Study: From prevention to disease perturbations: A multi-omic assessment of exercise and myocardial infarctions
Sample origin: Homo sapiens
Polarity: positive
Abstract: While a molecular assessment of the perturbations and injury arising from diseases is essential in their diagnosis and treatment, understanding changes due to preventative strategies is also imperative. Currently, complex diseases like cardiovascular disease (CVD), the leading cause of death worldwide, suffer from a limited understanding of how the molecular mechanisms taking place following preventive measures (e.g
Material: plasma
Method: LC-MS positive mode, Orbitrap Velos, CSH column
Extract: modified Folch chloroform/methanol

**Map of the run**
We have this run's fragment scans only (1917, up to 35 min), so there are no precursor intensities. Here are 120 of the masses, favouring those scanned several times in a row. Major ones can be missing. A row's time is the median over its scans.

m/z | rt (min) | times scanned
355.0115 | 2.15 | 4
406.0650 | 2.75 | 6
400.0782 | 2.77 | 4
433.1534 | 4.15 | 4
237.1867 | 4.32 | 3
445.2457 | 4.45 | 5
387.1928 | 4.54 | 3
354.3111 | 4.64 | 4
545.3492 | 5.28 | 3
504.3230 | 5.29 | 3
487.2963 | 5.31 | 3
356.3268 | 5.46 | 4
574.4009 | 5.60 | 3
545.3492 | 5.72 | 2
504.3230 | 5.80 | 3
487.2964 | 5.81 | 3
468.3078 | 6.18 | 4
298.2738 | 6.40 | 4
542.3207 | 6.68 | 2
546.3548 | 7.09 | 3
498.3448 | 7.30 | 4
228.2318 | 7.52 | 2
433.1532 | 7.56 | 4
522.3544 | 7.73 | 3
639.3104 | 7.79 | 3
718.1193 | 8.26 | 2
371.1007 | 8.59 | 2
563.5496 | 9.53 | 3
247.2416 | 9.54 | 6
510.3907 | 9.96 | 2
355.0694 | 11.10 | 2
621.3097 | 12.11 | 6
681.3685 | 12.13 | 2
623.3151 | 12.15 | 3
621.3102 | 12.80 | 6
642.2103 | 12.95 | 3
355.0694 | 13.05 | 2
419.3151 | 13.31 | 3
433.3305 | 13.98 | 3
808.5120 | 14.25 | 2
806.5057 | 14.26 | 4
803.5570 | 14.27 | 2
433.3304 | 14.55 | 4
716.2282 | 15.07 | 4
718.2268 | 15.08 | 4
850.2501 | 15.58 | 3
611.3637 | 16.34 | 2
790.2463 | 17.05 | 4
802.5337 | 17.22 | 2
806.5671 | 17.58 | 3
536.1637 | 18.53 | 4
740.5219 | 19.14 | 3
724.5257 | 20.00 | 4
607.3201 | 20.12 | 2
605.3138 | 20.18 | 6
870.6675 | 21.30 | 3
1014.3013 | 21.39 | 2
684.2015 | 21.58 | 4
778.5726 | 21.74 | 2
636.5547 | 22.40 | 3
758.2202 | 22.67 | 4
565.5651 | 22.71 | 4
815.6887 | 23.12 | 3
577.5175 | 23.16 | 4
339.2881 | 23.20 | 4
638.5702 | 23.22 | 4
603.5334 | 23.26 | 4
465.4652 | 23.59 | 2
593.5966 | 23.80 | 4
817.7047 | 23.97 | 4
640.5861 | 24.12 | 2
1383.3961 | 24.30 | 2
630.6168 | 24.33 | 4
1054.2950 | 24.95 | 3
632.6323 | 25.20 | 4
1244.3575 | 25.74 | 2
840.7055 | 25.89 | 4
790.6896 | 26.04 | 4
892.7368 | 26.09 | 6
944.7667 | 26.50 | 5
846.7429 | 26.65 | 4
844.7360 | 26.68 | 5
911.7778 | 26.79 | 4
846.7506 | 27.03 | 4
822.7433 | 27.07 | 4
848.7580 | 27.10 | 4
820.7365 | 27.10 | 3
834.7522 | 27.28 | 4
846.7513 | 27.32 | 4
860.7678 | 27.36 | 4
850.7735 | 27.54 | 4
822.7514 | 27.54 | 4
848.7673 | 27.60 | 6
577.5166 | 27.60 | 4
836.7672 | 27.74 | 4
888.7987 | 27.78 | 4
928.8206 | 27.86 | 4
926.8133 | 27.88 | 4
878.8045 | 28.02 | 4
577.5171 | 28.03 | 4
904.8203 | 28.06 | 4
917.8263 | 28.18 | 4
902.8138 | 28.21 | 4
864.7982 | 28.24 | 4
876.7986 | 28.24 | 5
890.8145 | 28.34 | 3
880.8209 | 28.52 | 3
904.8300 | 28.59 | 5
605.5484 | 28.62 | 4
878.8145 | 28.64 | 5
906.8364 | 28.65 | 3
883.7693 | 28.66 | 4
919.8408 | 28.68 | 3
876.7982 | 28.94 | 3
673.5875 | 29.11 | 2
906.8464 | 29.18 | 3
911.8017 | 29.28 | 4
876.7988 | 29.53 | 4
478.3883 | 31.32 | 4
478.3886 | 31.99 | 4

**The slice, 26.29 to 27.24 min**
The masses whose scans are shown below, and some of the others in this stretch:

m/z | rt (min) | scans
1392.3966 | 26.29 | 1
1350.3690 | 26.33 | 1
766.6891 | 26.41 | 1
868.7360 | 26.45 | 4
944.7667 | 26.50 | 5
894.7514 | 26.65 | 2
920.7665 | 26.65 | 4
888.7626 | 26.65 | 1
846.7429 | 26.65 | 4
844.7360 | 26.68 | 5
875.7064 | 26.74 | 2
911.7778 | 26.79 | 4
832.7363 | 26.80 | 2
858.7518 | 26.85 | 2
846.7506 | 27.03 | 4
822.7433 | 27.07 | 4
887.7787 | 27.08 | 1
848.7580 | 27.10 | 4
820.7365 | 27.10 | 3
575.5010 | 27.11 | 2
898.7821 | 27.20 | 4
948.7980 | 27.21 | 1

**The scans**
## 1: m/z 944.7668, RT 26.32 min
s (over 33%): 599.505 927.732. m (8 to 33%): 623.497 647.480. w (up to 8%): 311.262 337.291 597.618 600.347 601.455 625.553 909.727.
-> Likely formula C61H98O6 ([M+NH4]+, ion C61H102NO6+).
Fragment ions: 597.618 = C39H81O3+; 599.505 = C39H67O4+

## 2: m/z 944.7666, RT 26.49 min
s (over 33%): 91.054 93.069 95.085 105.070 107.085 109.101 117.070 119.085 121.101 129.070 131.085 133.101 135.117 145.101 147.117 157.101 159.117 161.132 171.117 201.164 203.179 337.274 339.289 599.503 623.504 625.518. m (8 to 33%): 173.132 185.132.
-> Lipid: TG 58:10 (C61H98O6, [M+NH4]+). Only the total of carbons and double bonds is known.
Fragment ions: 91.054 = C7H7+; 93.069 = C7H9+; 95.085 = C7H11+; 105.070 = C8H9+; 107.085 = C8H11+; 109.101 = C8H13+; 117.070 = C9H9+; 119.085 = C9H11+; 121.101 = C9H13+; 129.070 = C10H9+; 131.085 = C10H11+; 133.101 = C10H13+; 135.117 = C10H15+; 145.101 = C11H13+; 147.117 = C11H15+; 157.101 = C12H13+; 159.117 = C12H15+; 161.132 = C12H17+; 171.117 = C13H15+; 173.132 = C13H17+; 185.132 = C14H17+; 201.164 = C15H21+; 203.179 = C15H23+; 337.274 = C21H37O3+; 339.289 = C21H39O3+; 599.503 = C39H67O4+; 623.504 = C41H67O4+; 625.518 = C41H69O4+

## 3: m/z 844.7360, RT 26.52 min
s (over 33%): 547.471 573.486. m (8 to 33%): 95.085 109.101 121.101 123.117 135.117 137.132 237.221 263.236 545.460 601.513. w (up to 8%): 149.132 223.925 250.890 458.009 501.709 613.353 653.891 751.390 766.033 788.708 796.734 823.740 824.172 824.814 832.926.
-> Level 3: TG 50:4 | C53H94O6 | [M+NH4]+.
Fragment ions: 95.085 = C7H11+; 109.101 = C8H13+; 121.101 = C9H13+; 123.117 = C9H15+; 135.117 = C10H15+; 137.132 = C10H17+; 149.132 = C11H17+; 237.221 = C16H29O+; 263.236 = C18H31O+; 547.471 = C35H63O4+; 573.486 = C37H65O4+

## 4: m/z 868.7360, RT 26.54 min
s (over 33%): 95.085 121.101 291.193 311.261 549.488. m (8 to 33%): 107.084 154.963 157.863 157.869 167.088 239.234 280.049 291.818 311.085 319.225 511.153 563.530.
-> Composition C55H98NO6+; not identified further.

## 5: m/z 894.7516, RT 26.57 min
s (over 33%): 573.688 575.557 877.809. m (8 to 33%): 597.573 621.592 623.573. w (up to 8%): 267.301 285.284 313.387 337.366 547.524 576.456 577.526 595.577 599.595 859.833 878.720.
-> Best ion formula, uncertain: C57H100NO6+.

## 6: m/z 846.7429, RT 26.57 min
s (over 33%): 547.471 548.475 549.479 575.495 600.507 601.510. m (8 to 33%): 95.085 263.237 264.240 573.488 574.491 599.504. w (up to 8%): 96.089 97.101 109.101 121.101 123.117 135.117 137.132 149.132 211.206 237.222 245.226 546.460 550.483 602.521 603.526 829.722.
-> Composition C53H98NO6+; not identified further. What was isolated is the M+2 isotope of that ion.

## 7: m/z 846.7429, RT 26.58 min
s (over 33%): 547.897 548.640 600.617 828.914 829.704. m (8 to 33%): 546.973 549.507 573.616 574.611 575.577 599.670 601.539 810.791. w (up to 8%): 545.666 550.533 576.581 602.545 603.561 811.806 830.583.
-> Best ion formula, uncertain: C53H98NO6+. What was isolated is the M+2 isotope of that ion.

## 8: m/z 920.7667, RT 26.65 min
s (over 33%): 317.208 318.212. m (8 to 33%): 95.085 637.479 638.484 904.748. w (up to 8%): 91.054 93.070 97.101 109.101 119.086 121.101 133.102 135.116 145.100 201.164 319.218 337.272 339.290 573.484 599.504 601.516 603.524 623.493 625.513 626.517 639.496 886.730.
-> Composition C59H102NO6+; not identified further.

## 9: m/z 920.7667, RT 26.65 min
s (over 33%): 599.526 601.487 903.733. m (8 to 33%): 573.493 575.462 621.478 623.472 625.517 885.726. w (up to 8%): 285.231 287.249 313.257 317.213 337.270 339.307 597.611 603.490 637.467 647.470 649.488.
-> Best ion formula, uncertain: C59H102NO6+.
Fragment ions: 573.493 = C40H63NO+•; 599.526 = C36H71O6+; 601.487 = C41H63NO2+•; 621.478 = C40H63NO4+•; 625.517 = C41H69O4+

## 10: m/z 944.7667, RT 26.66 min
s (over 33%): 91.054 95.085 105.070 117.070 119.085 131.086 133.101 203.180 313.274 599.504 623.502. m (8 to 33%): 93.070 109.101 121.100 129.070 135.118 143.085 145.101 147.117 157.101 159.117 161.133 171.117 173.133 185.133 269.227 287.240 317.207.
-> [M+NH4]+ of TG 58:10, C61H98O6 (rule-based lipid annotation).
Fragment ions: 91.054 = C7H7+; 93.070 = C7H9+; 95.085 = C7H11+; 105.070 = C8H9+; 109.101 = C8H13+; 117.070 = C9H9+; 119.085 = C9H11+; 121.100 = C9H13+; 129.070 = C10H9+; 131.086 = C10H11+; 133.101 = C10H13+; 143.085 = C11H11+; 145.101 = C11H13+; 147.117 = C11H15+; 157.101 = C12H13+; 159.117 = C12H15+; 161.133 = C12H17+; 171.117 = C13H15+; 173.133 = C13H17+; 185.133 = C14H17+; 203.180 = C15H23+; 269.227 = C20H29+; 313.274 = C19H37O3+; 599.504 = C39H67O4+; 623.502 = C41H67O4+

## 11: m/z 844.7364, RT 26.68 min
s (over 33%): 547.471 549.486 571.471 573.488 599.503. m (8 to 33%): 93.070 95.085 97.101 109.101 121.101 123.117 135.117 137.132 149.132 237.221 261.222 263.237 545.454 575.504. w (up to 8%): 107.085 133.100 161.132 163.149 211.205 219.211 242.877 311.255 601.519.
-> triacylglycerol; TG 50:4; C53H94O6; [M+NH4]+.
Fragment ions: 93.070 = C7H9+; 95.085 = C7H11+; 97.101 = C7H13+; 107.085 = C8H11+; 109.101 = C8H13+; 121.101 = C9H13+; 123.117 = C9H15+; 135.117 = C10H15+; 137.132 = C10H17+; 149.132 = C11H17+; 161.132 = C12H17+; 163.149 = C12H19+; 211.205 = C14H27O+; 219.211 = C16H27+; 237.221 = C16H29O+; 261.222 = C18H29O+; 263.237 = C18H31O+; 545.454 = C35H61O4+; 547.471 = C35H63O4+; 549.486 = C35H65O4+; 571.471 = C37H63O4+; 573.488 = C37H65O4+; 575.504 = C37H67O4+; 599.503 = C39H67O4+; 601.519 = C39H69O4+

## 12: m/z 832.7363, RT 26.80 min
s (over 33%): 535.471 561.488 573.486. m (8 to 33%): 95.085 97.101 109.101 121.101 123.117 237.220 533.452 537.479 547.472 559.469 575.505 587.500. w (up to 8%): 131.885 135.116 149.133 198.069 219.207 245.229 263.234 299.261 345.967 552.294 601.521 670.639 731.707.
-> Lipid: TG 49:3 (C52H94O6, [M+NH4]+).
Fragment ions: 95.085 = C7H11+; 97.101 = C7H13+; 109.101 = C8H13+; 121.101 = C9H13+; 123.117 = C9H15+; 135.116 = C10H15+; 149.133 = C11H17+; 535.471 = C34H63O4+; 547.472 = C35H63O4+; 559.469 = C36H63O4+; 561.488 = C36H65O4+; 573.486 = C37H65O4+; 575.505 = C37H67O4+; 601.521 = C39H69O4+

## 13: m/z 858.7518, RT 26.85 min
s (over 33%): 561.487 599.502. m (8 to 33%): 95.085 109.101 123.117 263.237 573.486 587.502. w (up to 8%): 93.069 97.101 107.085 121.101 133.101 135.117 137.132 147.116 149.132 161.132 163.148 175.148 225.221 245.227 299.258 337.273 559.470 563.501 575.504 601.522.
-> Level 3: TG 51:4 | C54H96O6 | [M+NH4]+.
Fragment ions: 95.085 = C7H11+; 109.101 = C8H13+; 121.101 = C9H13+; 123.117 = C9H15+; 135.117 = C10H15+; 137.132 = C10H17+; 149.132 = C11H17+; 161.132 = C12H17+; 175.148 = C13H19+; 225.221 = C15H29O+; 245.227 = C18H29+; 263.237 = C18H31O+; 559.470 = C36H63O4+; 561.487 = C36H65O4+; 573.486 = C37H65O4+; 587.502 = C38H67O4+; 599.502 = C39H67O4+

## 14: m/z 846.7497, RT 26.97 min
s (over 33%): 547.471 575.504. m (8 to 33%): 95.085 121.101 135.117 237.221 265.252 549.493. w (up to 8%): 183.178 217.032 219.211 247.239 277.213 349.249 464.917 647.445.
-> triacylglycerol; TG 50:3; C53H96O6; [M+NH4]+.
Fragment ions: 95.085 = C7H11+; 121.101 = C9H13+; 135.117 = C10H15+; 219.211 = C16H27+; 237.221 = C16H29O+; 265.252 = C18H33O+; 547.471 = C35H63O4+; 575.504 = C37H67O4+

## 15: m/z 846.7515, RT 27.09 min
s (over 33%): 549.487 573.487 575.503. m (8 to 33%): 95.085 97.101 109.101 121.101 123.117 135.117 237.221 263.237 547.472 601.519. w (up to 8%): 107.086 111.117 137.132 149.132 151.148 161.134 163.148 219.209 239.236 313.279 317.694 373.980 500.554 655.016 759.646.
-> triacylglycerol; TG 50:3; C53H96O6; [M+NH4]+.
Fragment ions: 95.085 = C7H11+; 97.101 = C7H13+; 107.086 = C8H11+; 109.101 = C8H13+; 111.117 = C8H15+; 121.101 = C9H13+; 123.117 = C9H15+; 135.117 = C10H15+; 137.132 = C10H17+; 149.132 = C11H17+; 237.221 = C16H29O+; 239.236 = C16H31O+; 263.237 = C18H31O+; 547.472 = C35H63O4+; 549.487 = C35H65O4+; 573.487 = C37H65O4+; 575.503 = C37H67O4+; 601.519 = C39H69O4+

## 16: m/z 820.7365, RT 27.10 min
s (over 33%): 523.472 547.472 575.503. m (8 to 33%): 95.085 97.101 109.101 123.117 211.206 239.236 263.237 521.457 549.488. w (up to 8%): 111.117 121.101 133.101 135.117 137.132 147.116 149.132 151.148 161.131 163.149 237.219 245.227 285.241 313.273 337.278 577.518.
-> Level 3: TG 48:2 | C51H94O6 | [M+NH4]+.
Fragment ions: 95.085 = C7H11+; 97.101 = C7H13+; 109.101 = C8H13+; 111.117 = C8H15+; 121.101 = C9H13+; 123.117 = C9H15+; 135.117 = C10H15+; 137.132 = C10H17+; 211.206 = C14H27O+; 239.236 = C16H31O+; 245.227 = C18H29+; 263.237 = C18H31O+; 285.241 = C17H33O3+; 313.273 = C19H37O3+; 521.457 = C33H61O4+; 523.472 = C33H63O4+; 547.472 = C35H63O4+; 549.488 = C35H65O4+; 575.503 = C37H67O4+; 577.518 = C37H69O4+

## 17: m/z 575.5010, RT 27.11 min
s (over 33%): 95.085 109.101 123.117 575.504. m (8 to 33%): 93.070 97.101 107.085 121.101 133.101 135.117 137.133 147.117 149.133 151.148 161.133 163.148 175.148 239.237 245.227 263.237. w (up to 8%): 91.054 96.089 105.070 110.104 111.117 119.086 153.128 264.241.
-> Likely formula C37H68O5 ([M+H-H2O]+, ion C37H67O4+). Likely class: Glycerolipids.
Fragment ions: 91.054 = C7H7+; 93.070 = C7H9+; 95.085 = C7H11+; 97.101 = C7H13+; 105.070 = C8H9+; 107.085 = C8H11+; 109.101 = C8H13+; 111.117 = C8H15+; 119.086 = C9H11+; 121.101 = C9H13+; 123.117 = C9H15+; 133.101 = C10H13+; 135.117 = C10H15+; 137.133 = C10H17+; 147.117 = C11H15+; 149.133 = C11H17+; 151.148 = C11H19+; 153.128 = C10H17O+; 161.133 = C12H17+; 163.148 = C12H19+; 175.148 = C13H19+; 239.237 = C16H31O+; 245.227 = C18H29+; 263.237 = C18H31O+; 575.504 = C37H67O4+ (precursor)

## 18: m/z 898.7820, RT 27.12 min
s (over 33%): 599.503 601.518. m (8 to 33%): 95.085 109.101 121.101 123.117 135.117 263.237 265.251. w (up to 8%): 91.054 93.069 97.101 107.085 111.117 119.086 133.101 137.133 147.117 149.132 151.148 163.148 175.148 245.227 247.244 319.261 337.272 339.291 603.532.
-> Lipid: TG 54:5 (C57H100O6, [M+NH4]+).
Fragment ions: 95.085 = C7H11+; 109.101 = C8H13+; 121.101 = C9H13+; 123.117 = C9H15+; 135.117 = C10H15+; 149.132 = C11H17+; 263.237 = C18H31O+; 599.503 = C39H67O4+; 601.518 = C39H69O4+

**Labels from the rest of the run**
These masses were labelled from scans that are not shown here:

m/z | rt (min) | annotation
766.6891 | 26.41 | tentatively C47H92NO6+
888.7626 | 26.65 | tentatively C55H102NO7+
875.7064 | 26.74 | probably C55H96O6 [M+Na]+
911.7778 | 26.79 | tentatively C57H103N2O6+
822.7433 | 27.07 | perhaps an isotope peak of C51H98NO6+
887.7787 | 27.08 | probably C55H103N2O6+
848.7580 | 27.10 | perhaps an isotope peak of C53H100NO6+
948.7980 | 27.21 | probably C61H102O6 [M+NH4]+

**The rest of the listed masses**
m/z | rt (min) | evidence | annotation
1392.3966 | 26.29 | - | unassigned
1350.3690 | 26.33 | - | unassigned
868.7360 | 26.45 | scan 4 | probably C55H98NO6+
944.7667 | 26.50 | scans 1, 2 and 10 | TG 58:10, C61H98O6 [M+NH4]+
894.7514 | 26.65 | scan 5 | tentatively C57H100NO6+
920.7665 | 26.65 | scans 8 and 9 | probably C59H102NO6+
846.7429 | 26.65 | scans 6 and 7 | perhaps an isotope peak of C53H98NO6+
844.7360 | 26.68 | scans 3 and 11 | TG 50:4, C53H94O6 [M+NH4]+
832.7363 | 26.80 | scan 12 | TG 49:3, C52H94O6 [M+NH4]+
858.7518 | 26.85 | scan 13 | TG 51:4, C54H96O6 [M+NH4]+
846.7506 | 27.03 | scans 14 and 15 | TG 50:3, C53H96O6 [M+NH4]+
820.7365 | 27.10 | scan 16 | TG 48:2, C51H94O6 [M+NH4]+
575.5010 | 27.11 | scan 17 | probably C37H68O5 [M+H-H2O]+
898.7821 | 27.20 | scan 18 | TG 54:5, C57H100O6 [M+NH4]+